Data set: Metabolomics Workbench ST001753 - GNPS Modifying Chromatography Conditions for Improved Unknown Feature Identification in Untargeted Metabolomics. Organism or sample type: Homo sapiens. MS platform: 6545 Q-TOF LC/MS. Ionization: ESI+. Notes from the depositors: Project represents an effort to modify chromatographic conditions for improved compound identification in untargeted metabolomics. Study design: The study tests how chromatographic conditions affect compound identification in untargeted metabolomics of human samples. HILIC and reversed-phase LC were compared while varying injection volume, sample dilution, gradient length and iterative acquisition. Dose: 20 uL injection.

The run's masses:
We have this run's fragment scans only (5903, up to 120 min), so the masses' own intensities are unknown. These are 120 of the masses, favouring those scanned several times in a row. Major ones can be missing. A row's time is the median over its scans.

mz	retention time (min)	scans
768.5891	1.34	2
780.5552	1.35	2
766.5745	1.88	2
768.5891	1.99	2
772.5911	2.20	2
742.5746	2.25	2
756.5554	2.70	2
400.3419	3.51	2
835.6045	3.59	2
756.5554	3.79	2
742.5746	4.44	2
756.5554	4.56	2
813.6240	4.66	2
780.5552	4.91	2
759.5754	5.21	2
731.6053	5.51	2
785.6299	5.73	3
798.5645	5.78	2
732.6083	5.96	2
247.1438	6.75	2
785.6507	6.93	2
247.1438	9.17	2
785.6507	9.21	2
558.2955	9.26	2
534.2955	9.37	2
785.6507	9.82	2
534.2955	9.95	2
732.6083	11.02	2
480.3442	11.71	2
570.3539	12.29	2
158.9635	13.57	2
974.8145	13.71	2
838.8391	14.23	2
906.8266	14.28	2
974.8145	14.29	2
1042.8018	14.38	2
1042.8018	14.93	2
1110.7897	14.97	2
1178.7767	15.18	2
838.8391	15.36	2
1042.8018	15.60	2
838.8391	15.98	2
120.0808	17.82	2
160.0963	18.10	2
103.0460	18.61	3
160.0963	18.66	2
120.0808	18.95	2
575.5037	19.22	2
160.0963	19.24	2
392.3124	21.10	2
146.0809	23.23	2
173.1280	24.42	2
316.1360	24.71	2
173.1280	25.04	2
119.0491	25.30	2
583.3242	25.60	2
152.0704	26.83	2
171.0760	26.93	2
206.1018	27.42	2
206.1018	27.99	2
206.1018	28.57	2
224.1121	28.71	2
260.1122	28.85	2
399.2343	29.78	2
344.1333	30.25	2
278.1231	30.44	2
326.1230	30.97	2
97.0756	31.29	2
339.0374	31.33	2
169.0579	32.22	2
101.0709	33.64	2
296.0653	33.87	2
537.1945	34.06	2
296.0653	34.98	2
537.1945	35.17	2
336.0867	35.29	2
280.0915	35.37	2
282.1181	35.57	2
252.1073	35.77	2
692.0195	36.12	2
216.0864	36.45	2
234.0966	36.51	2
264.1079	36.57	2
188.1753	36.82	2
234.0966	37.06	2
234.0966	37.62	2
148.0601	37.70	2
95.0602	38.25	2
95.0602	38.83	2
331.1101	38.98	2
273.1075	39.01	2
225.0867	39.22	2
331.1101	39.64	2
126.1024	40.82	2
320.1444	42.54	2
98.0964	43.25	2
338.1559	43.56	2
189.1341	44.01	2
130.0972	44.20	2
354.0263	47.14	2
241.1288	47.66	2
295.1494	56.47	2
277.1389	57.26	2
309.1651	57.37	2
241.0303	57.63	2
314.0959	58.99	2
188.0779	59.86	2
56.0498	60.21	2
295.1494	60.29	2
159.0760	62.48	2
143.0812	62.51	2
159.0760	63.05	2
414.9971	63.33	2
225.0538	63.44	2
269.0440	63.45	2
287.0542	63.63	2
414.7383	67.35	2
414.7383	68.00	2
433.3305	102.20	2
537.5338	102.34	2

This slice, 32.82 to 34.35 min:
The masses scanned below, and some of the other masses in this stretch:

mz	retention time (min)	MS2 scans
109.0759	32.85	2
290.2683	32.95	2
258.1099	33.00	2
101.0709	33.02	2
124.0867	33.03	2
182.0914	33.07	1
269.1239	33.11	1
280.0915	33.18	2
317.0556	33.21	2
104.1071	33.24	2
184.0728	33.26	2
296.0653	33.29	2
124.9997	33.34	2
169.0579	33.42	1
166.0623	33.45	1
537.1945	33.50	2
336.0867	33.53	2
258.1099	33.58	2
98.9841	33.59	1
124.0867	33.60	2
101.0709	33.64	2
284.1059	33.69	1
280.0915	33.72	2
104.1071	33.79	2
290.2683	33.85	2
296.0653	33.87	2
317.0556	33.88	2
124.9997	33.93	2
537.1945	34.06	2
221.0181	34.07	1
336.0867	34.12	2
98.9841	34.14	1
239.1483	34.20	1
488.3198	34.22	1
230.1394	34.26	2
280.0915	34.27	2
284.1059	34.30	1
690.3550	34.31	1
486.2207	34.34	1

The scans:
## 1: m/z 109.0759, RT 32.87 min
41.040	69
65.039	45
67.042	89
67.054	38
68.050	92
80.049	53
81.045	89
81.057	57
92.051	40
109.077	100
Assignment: The ion is C6H9N2+. Possibly formed in the source.
Assigned peaks: m/z 41.040 C3H5+ (loss of C3H4N2); m/z 65.039 C5H5+ (loss of CH4N2); m/z 67.054 C5H7+ (loss of CH2N2); m/z 68.050 C4H6N+ (loss of C2H3N); m/z 80.049 C5H6N+ (loss of CH3N); m/z 81.045 C4H5N2+ (loss of C2H4); m/z 109.077 C6H9N2+ (precursor)

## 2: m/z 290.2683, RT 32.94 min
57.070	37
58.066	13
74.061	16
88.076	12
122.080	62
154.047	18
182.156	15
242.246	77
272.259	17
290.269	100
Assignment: The ion is C16H36NO3+.
Assigned peaks: m/z 57.070 C4H9+; m/z 58.066 C3H8N+; m/z 74.061 C3H8NO+; m/z 88.076 C4H10NO+; m/z 242.246 C15H32NO+ (loss of CH4O2); m/z 272.259 C16H34NO2+ (loss of H2O); m/z 290.269 C16H36NO3+ (precursor)

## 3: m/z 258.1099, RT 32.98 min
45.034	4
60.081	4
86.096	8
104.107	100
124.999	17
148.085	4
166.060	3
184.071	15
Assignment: Level 2: Glycero-3-phosphocholine | C8H20NO6P | [M+H]+ | C[N+](C)(C)CCOP(=O)([O-])OCC(O)CO.
Assigned peaks: m/z 45.034 C2H5O+; m/z 60.081 C3H10N+; m/z 86.096 C5H12N+; m/z 104.107 C5H14NO+; m/z 124.999 C2H6O4P+

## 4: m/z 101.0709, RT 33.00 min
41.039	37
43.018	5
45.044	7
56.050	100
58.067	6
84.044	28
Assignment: The ion is C4H9N2O+.
Assigned peaks: m/z 41.039 C3H5+ (loss of CH4N2O); m/z 43.018 C2H3O+ (loss of C2H6N2); m/z 56.050 C3H6N+ (loss of CH3NO); m/z 84.044 C4H6NO+ (loss of NH3)

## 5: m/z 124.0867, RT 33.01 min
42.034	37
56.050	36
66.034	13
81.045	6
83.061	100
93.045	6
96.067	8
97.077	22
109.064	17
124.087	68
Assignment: The ion is C6H10N3+. A better scan would help confirm this.
Assigned peaks: m/z 42.034 C2H4N+ (loss of C4H6N2); m/z 56.050 C3H6N+ (loss of C3H4N2); m/z 66.034 C4H4N+ (loss of C2H6N2); m/z 81.045 C4H5N2+ (loss of C2H5N); m/z 83.061 C4H7N2+ (loss of C2H3N); m/z 93.045 C5H5N2+ (loss of CH5N); m/z 97.077 C5H9N2+ (loss of HCN); m/z 109.064 C5H7N3+•; m/z 124.087 C6H10N3+ (precursor)

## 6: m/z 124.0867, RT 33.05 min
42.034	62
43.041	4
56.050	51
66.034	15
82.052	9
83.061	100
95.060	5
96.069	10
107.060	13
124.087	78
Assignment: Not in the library, but it fragments like 2,3,5-Trimethylpyrazine (Cc1cnc(C)c(C)n1) offset by +0.9952 = +N -CH. (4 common, 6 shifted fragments) That gives C6H9N3 ([M+H]+). The formula is firmer than the structure.
Assigned peaks: m/z 42.034 C2H4N+ (loss of C4H6N2); m/z 56.050 C3H6N+ (loss of C3H4N2); m/z 66.034 C4H4N+ (loss of C2H6N2); m/z 83.061 C4H7N2+ (loss of C2H3N); m/z 95.060 C5H7N2+ (loss of CH3N); m/z 107.060 C6H7N2+ (loss of NH3); m/z 124.087 C6H10N3+ (precursor)

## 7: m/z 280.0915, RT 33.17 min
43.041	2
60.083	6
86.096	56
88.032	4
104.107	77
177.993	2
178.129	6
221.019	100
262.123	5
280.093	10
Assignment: [M+Na]+ of C8H20NO6P: Glycero-3-phosphocholine, C[N+](C)(C)CCOP(=O)([O-])OCC(O)CO. Class: Glycerophospholipids.
Assigned peaks: m/z 86.096 C5H12N+; m/z 104.107 C5H14NO+ choline; m/z 221.019 C5H11NaO6P+ from *CCOP(=O)([O-])OCC(O)CO; m/z 280.093 C8H20NNaO6P+ (precursor)
Possible structures for C8H20NO6P [M+Na]+ (probability): Glycero-3-phosphocholine, C[N+](C)(C)CCOP(=O)([O-])OCC(O)CO (98%); none of these (2%)

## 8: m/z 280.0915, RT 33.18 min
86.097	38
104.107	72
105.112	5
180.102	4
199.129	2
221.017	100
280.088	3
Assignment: Tentative composition C8H20NNaO6P+. Another ion of the same compound would help confirm this.
Assigned peaks: m/z 86.097 C5H12N+; m/z 104.107 C5H14NO+

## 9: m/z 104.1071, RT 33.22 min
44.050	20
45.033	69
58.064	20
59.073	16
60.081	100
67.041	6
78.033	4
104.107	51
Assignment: Level 2: Choline | C5H14NO | [M]+ | C[N+](C)(C)CCO.
Assigned peaks: m/z 44.050 C2H6N+ (loss of C3H8O); m/z 45.033 C2H5O+ (loss of C3H9N); m/z 58.064 C3H8N+ dimethyliminium; m/z 60.081 C3H10N+ protonated trimethylamine; m/z 104.107 C5H14NO+ (precursor)

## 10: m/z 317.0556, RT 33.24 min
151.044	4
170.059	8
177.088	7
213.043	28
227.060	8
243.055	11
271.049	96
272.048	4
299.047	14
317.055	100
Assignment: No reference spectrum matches. Ranked ion formulas (unconfirmed): C10H13N4O6S+ 0.15. Neutral losses: CH2O2 to 271.049, C2H2O3 to 243.055.

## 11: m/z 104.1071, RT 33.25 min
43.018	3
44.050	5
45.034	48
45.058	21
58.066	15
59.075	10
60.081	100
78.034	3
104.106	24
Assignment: Putatively Choline (C5H14NO, [M]+): C[N+](C)(C)CCO. Belongs to Organic nitrogen compounds / Organonitrogen compounds.
Assigned peaks: m/z 44.050 C2H6N+ (loss of C3H8O); m/z 45.034 C2H5O+ (loss of C3H9N); m/z 58.066 C3H8N+ dimethyliminium; m/z 60.081 C3H10N+ protonated trimethylamine; m/z 104.106 C5H14NO+ (precursor)

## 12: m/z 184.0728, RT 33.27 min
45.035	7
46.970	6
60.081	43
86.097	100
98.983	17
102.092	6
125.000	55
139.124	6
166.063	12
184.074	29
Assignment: The ion is C5H15NO4P+.
Assigned peaks: m/z 60.081 C3H10N+; m/z 86.097 C5H12N+ (loss of H3PO4); m/z 102.092 C5H12NO+ (loss of H3O3P); m/z 125.000 C2H6O4P+ (loss of C3H9N); m/z 166.063 C5H13NO3P+ (loss of H2O); m/z 184.074 C5H15NO4P+ (precursor)

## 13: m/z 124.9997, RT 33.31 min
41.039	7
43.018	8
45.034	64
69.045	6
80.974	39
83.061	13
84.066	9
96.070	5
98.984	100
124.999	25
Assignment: The ion is C2H6O4P+. Possibly formed in the source.
Assigned peaks: m/z 43.018 C2H3O+ (loss of H3O3P); m/z 45.034 C2H5O+ (loss of HPO3); m/z 80.974 H2O3P+ (loss of C2H4O); m/z 98.984 H4O4P+ (loss of C2H2); m/z 124.999 C2H6O4P+ (precursor)

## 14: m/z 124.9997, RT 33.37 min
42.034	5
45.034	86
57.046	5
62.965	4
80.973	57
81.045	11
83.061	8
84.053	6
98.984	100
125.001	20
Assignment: Ion C2H6O4P+, likely [M+H]+ of C2H5O4P; structure open.
Assigned peaks: m/z 45.034 C2H5O+ (loss of HPO3); m/z 80.973 H2O3P+ (loss of C2H4O); m/z 98.984 H4O4P+ (loss of C2H2); m/z 125.001 C2H6O4P+ (precursor)
Possible structures (probability): O=P1(O)OCCO1 as [M+H]+ (39%); 2-Hydroxyethyl phosphate, O=P(O)(O)OCCO as [M+H-H2O]+ (8%); none of these (53%)

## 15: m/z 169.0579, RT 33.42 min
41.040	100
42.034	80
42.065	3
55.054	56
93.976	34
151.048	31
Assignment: Tentative composition C5H10N2NaO3+. Another ion of the same compound would help confirm this.
Assigned peaks: m/z 42.034 C2H4N+; m/z 55.054 C4H7+; m/z 151.048 C5H8N2NaO2+ (loss of H2O)

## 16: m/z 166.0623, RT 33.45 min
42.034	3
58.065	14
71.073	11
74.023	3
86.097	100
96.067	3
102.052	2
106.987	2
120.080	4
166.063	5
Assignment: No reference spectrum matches. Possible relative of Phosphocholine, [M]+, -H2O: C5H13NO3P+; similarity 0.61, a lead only. Ranked ion formulas (unconfirmed): C5H13NO3P+ 0.59. Under C5H13NO3P+: assigned product ions: 86.097 C5H12N+, 58.065 C3H8N+. Neutral losses: HPO3 to 86.097.

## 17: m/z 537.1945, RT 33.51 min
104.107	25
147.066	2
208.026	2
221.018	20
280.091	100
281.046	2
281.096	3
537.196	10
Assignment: The ion is C16H40N2NaO12P2+. Class: Glycerophospholipids.
Assigned peaks: m/z 104.107 C5H14NO+; m/z 280.091 C8H20NNaO6P+; m/z 537.196 C16H40N2NaO12P2+ (precursor)

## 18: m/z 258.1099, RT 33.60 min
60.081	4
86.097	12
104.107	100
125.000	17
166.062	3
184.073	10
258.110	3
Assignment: [M]+ of Glycero-3-phosphocholine (C8H21NO6P); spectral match. C[N+](C)(C)CCOP(=O)(O)OCC(O)CO.
Assigned peaks: m/z 60.081 C3H10N+; m/z 86.097 C5H12N+; m/z 104.107 C5H14NO+; m/z 125.000 C2H6O4P+; m/z 184.073 C5H15NO4P+ (loss of C3H6O2); m/z 258.110 C8H21NO6P+ (precursor)

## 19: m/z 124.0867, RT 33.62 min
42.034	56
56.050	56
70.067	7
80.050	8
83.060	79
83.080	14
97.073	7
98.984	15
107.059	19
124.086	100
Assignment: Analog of 2,3,5-Trimethylpyrazine (Cc1cnc(C)c(C)n1); mass difference +0.9952, +N -CH. (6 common, 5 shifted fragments) Likely C6H9N3, observed as [M+H]+. The link is tentative.
Assigned peaks: m/z 42.034 C2H4N+ (loss of C4H6N2); m/z 56.050 C3H6N+ (loss of C3H4N2); m/z 80.050 C5H6N+ (loss of CH4N2); m/z 83.060 C4H7N2+ (loss of C2H3N); m/z 107.059 C6H7N2+ (loss of NH3); m/z 124.086 C6H10N3+ (precursor)

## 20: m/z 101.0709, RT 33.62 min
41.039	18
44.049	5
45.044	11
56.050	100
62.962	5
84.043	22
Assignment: The ion is C4H9N2O+.
Assigned peaks: m/z 41.039 C3H5+ (loss of CH4N2O); m/z 44.049 C2H6N+ (loss of C2H3NO); m/z 56.050 C3H6N+ (loss of CH3NO); m/z 84.043 C4H6NO+ (loss of NH3)

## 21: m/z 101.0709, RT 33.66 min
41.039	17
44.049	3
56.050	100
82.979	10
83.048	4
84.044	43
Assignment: The ion is C4H9N2O+.
Assigned peaks: m/z 41.039 C3H5+ (loss of CH4N2O); m/z 56.050 C3H6N+ (loss of CH3NO); m/z 84.044 C4H6NO+ (loss of NH3)

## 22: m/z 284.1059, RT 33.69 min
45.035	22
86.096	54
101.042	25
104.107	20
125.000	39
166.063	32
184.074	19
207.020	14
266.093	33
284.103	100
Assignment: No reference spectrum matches. No confident formula. By mass alone: 104.107 C5H14NO+, 86.096 C5H12N+.

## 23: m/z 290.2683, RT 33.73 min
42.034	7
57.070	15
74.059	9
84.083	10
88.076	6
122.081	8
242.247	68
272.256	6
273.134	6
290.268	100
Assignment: Tentatively N,N-bis(2-hydroxyethyl)dodecan-1-amine oxide, CCCCCCCCCCCC[N+]([O-])(CCO)CCO or a related isomer (C16H35NO3, [M+H]+). Class: Organonitrogen compounds.
Assigned peaks: m/z 42.034 C2H4N+; m/z 57.070 C4H9+; m/z 74.059 C3H8NO+; m/z 88.076 C4H10NO+; m/z 122.081 C4H12NO3+; m/z 242.247 C15H32NO+ (loss of CH4O2); m/z 290.268 C16H36NO3+ (precursor)

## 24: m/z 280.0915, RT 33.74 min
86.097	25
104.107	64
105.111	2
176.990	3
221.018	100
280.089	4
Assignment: [M+Na]+ of Glycero-3-phosphocholine (C8H20NO6P); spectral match. C[N+](C)(C)CCOP(=O)([O-])OCC(O)CO. Belongs to Lipids and lipid-like molecules / Glycerophospholipids.
Assigned peaks: m/z 86.097 C5H12N+; m/z 104.107 C5H14NO+ choline; m/z 221.018 C5H11NaO6P+ from *CCOP(=O)([O-])OCC(O)CO; m/z 280.089 C8H20NNaO6P+ (precursor)

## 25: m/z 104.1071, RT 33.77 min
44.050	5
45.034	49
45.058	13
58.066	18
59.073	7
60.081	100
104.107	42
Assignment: The ion is C5H14NO+.
Assigned peaks: m/z 44.050 C2H6N+ (loss of C3H8O); m/z 45.034 C2H5O+ (loss of C3H9N); m/z 58.066 C3H8N+ (loss of C2H6O); m/z 60.081 C3H10N+ (loss of C2H4O); m/z 104.107 C5H14NO+ (precursor)

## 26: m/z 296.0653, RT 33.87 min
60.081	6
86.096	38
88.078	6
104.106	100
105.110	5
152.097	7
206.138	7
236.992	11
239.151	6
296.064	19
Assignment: [M+K]+ of C8H20NO6P: Glycero-3-phosphocholine, C[N+](C)(C)CCOP(=O)([O-])OCC(O)CO. Class: Glycerophospholipids.
Assigned peaks: m/z 60.081 C3H10N+ protonated trimethylamine; m/z 86.096 C5H12N+; m/z 104.106 C5H14NO+ choline; m/z 236.992 C5H11KO6P+ from *CCOP(=O)([O-])OCC(O)CO; m/z 296.064 C8H20KNO6P+ (precursor)
Possible structures for C8H20NO6P [M+K]+ (probability): Glycero-3-phosphocholine, C[N+](C)(C)CCOP(=O)([O-])OCC(O)CO (92%); none of these (8%)

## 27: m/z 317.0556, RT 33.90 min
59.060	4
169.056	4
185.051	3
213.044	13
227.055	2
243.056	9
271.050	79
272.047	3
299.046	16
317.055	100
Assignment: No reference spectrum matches. Ranked ion formulas (unconfirmed): C13H14N2NaO4S+ 0.17. Neutral losses: H2O to 299.046, CH2O2 to 271.050, C2H2O3 to 243.056.

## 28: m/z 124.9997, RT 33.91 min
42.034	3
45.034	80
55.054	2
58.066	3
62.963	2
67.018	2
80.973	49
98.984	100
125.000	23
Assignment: Ion C2H6O4P+, likely [M+H]+ of C2H5O4P; structure open.
Assigned peaks: m/z 45.034 C2H5O+ (loss of HPO3); m/z 80.973 H2O3P+ (loss of C2H4O); m/z 98.984 H4O4P+ (loss of C2H2); m/z 125.000 C2H6O4P+ (precursor)
Possible structures (probability): O=P1(O)OCCO1 as [M+H]+ (39%); 2-Hydroxyethyl phosphate, O=P(O)(O)OCCO as [M+H-H2O]+ (8%); none of these (53%)

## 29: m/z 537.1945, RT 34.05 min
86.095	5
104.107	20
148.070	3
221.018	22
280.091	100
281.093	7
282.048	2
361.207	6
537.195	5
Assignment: The ion is C16H40N2NaO12P2+.
Assigned peaks: m/z 104.107 C5H14NO+; m/z 280.091 C8H20NNaO6P+; m/z 537.195 C16H40N2NaO12P2+ (precursor)

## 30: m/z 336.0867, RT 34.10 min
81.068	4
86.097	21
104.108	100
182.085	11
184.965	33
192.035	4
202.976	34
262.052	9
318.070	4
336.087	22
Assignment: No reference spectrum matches. No confident formula. By mass alone: 104.108 C5H14NO+, 86.097 C5H12N+.

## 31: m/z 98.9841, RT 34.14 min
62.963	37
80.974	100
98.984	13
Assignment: Tentative composition C2H4KO2+.
Assigned peaks: m/z 62.963 C2K+ (loss of 2 H2O); m/z 80.974 C2H2KO+ (loss of H2O); m/z 98.984 C2H4KO2+ (precursor)
Possible structures for C2H4O2 [M+K]+ (probability): acetate, CC(=O)O (27%); none of these (73%)

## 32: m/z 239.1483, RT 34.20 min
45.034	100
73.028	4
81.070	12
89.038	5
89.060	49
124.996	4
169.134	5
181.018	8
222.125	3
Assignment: Likely pentaethylene glycol, OCCOCCOCCOCCOCCO or a close isomer (C10H22O6, [M+H]+).
Assigned peaks: m/z 45.034 C2H5O+; m/z 73.028 C3H5O2+; m/z 81.070 C6H9+; m/z 89.038 C7H5+; m/z 89.060 C4H9O2+
Possible structures for C10H22O6 [M+H]+ (probability): pentaethylene glycol, OCCOCCOCCOCCOCCO (40%); none of these (60%)

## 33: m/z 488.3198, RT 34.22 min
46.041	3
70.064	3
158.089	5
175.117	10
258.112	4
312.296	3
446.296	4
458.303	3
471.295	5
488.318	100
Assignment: Tentative composition C21H42N7O6+. A better scan would help confirm this.
Assigned peaks: m/z 258.112 C15H16NO3+; m/z 446.296 C20H40N5O6+ (loss of CH2N2); m/z 471.295 C21H39N6O6+ (loss of NH3); m/z 488.318 C21H42N7O6+ (precursor)

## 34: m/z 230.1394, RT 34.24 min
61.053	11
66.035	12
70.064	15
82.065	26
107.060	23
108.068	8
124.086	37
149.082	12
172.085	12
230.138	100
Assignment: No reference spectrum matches. No confident formula. By mass alone: 82.065 C5H8N+, 70.064 C4H8N+, 66.035 C4H4N+.

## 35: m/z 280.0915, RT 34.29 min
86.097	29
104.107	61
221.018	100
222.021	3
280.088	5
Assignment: [M+Na]+ of C8H20NO6P: Glycero-3-phosphocholine, C[N+](C)(C)CCOP(=O)([O-])OCC(O)CO. Class: Glycerophospholipids.
Assigned peaks: m/z 86.097 C5H12N+; m/z 104.107 C5H14NO+ choline; m/z 221.018 C5H11NaO6P+ from *CCOP(=O)([O-])OCC(O)CO
Possible structures for C8H20NO6P [M+Na]+ (probability): Glycero-3-phosphocholine, C[N+](C)(C)CCOP(=O)([O-])OCC(O)CO (98%); none of these (2%)

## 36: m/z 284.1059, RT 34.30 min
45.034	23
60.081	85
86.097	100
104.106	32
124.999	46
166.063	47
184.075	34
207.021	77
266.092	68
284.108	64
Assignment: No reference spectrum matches. Ranked ion formulas (unconfirmed): C12H18N3O3S+ 0.78. The first would be C12H17N3O3S as [M+H]+. Under C12H18N3O3S+: assigned ions: 207.021 C9H7N2O2S+, 166.063 C4H12N3O2S+, 124.999 C4HN2O3+, 104.106 C5H14NO+, 86.097 C5H12N+, 60.081 C3H10N+, 45.034 C2H5O+.

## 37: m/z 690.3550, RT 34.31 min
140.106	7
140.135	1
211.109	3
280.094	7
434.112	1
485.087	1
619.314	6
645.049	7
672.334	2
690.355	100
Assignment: Ion C29H49N9NaO9+, likely [M+Na]+ of C29H49N9O9; structure open. Another ion of the same compound would help confirm this.
Assigned peaks: m/z 140.106 C8H14NO+; m/z 211.109 C13H16NaO+; m/z 434.112 C13H17N9NaO7+; m/z 619.314 C26H44N8NaO8+ (loss of C3H5NO); m/z 690.355 C29H49N9NaO9+ (precursor)

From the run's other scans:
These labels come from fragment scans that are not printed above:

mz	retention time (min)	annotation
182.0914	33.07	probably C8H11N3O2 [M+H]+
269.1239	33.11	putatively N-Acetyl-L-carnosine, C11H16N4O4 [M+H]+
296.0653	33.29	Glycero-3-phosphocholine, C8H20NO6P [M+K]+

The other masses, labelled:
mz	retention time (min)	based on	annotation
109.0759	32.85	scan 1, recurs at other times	C6H9N2+ (perhaps background, or a peak's tail)
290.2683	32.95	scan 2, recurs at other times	C16H36NO3+ (perhaps background, or a peak's tail)
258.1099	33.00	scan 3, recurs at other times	putatively Glycero-3-phosphocholine, C8H20NO6P [M+H]+ (perhaps background, or a peak's tail)
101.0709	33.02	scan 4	C4H9N2O+
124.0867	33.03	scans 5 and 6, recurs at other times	probably C6H9N3 [M+H]+ (perhaps background, or a peak's tail)
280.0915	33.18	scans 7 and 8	Glycero-3-phosphocholine, C8H20NO6P [M+Na]+
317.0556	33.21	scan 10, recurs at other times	unknown (perhaps background, or a peak's tail)
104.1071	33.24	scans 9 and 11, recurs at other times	putatively Choline, C5H14NO [M]+ (perhaps background, or a peak's tail)
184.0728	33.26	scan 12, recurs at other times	C5H15NO4P+ (perhaps background, or a peak's tail)
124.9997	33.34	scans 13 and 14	probably C2H5O4P [M+H]+
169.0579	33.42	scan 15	tentatively C5H10N2NaO3+
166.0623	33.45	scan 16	unknown
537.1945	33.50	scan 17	C16H40N2NaO12P2+
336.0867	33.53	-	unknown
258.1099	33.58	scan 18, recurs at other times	putatively Glycero-3-phosphocholine, C8H21NO6P [M]+ (perhaps background, or a peak's tail)
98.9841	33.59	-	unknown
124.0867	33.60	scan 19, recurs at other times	probably C6H9N3 [M+H]+ (perhaps background, or a peak's tail)
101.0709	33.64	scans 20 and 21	C4H9N2O+
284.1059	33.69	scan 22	unknown
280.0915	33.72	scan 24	putatively Glycero-3-phosphocholine, C8H20NO6P [M+Na]+
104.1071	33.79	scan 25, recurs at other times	C5H14NO+ (perhaps background, or a peak's tail)
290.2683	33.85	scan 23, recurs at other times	tentatively N,N-bis(2-hydroxyethyl)dodecan-1-amine oxide or an isomer, C16H35NO3 [M+H]+, usually a lab contaminant (perhaps background, or a peak's tail)
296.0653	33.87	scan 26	Glycero-3-phosphocholine, C8H20NO6P [M+K]+
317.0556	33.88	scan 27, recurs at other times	unknown (perhaps background, or a peak's tail)
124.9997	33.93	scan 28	probably C2H5O4P [M+H]+
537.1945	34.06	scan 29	C16H40N2NaO12P2+
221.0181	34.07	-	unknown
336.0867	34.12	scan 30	unknown
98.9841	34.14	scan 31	tentatively C2H4KO2+
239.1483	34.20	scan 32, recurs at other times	likely pentaethylene glycol or an isomer, C10H22O6 [M+H]+, usually a lab contaminant (perhaps background, or a peak's tail)
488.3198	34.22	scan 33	tentatively C21H42N7O6+
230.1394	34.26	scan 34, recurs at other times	unknown (perhaps background, or a peak's tail)
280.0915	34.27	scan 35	Glycero-3-phosphocholine, C8H20NO6P [M+Na]+
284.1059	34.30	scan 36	unknown
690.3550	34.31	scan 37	probably C29H49N9O9 [M+Na]+
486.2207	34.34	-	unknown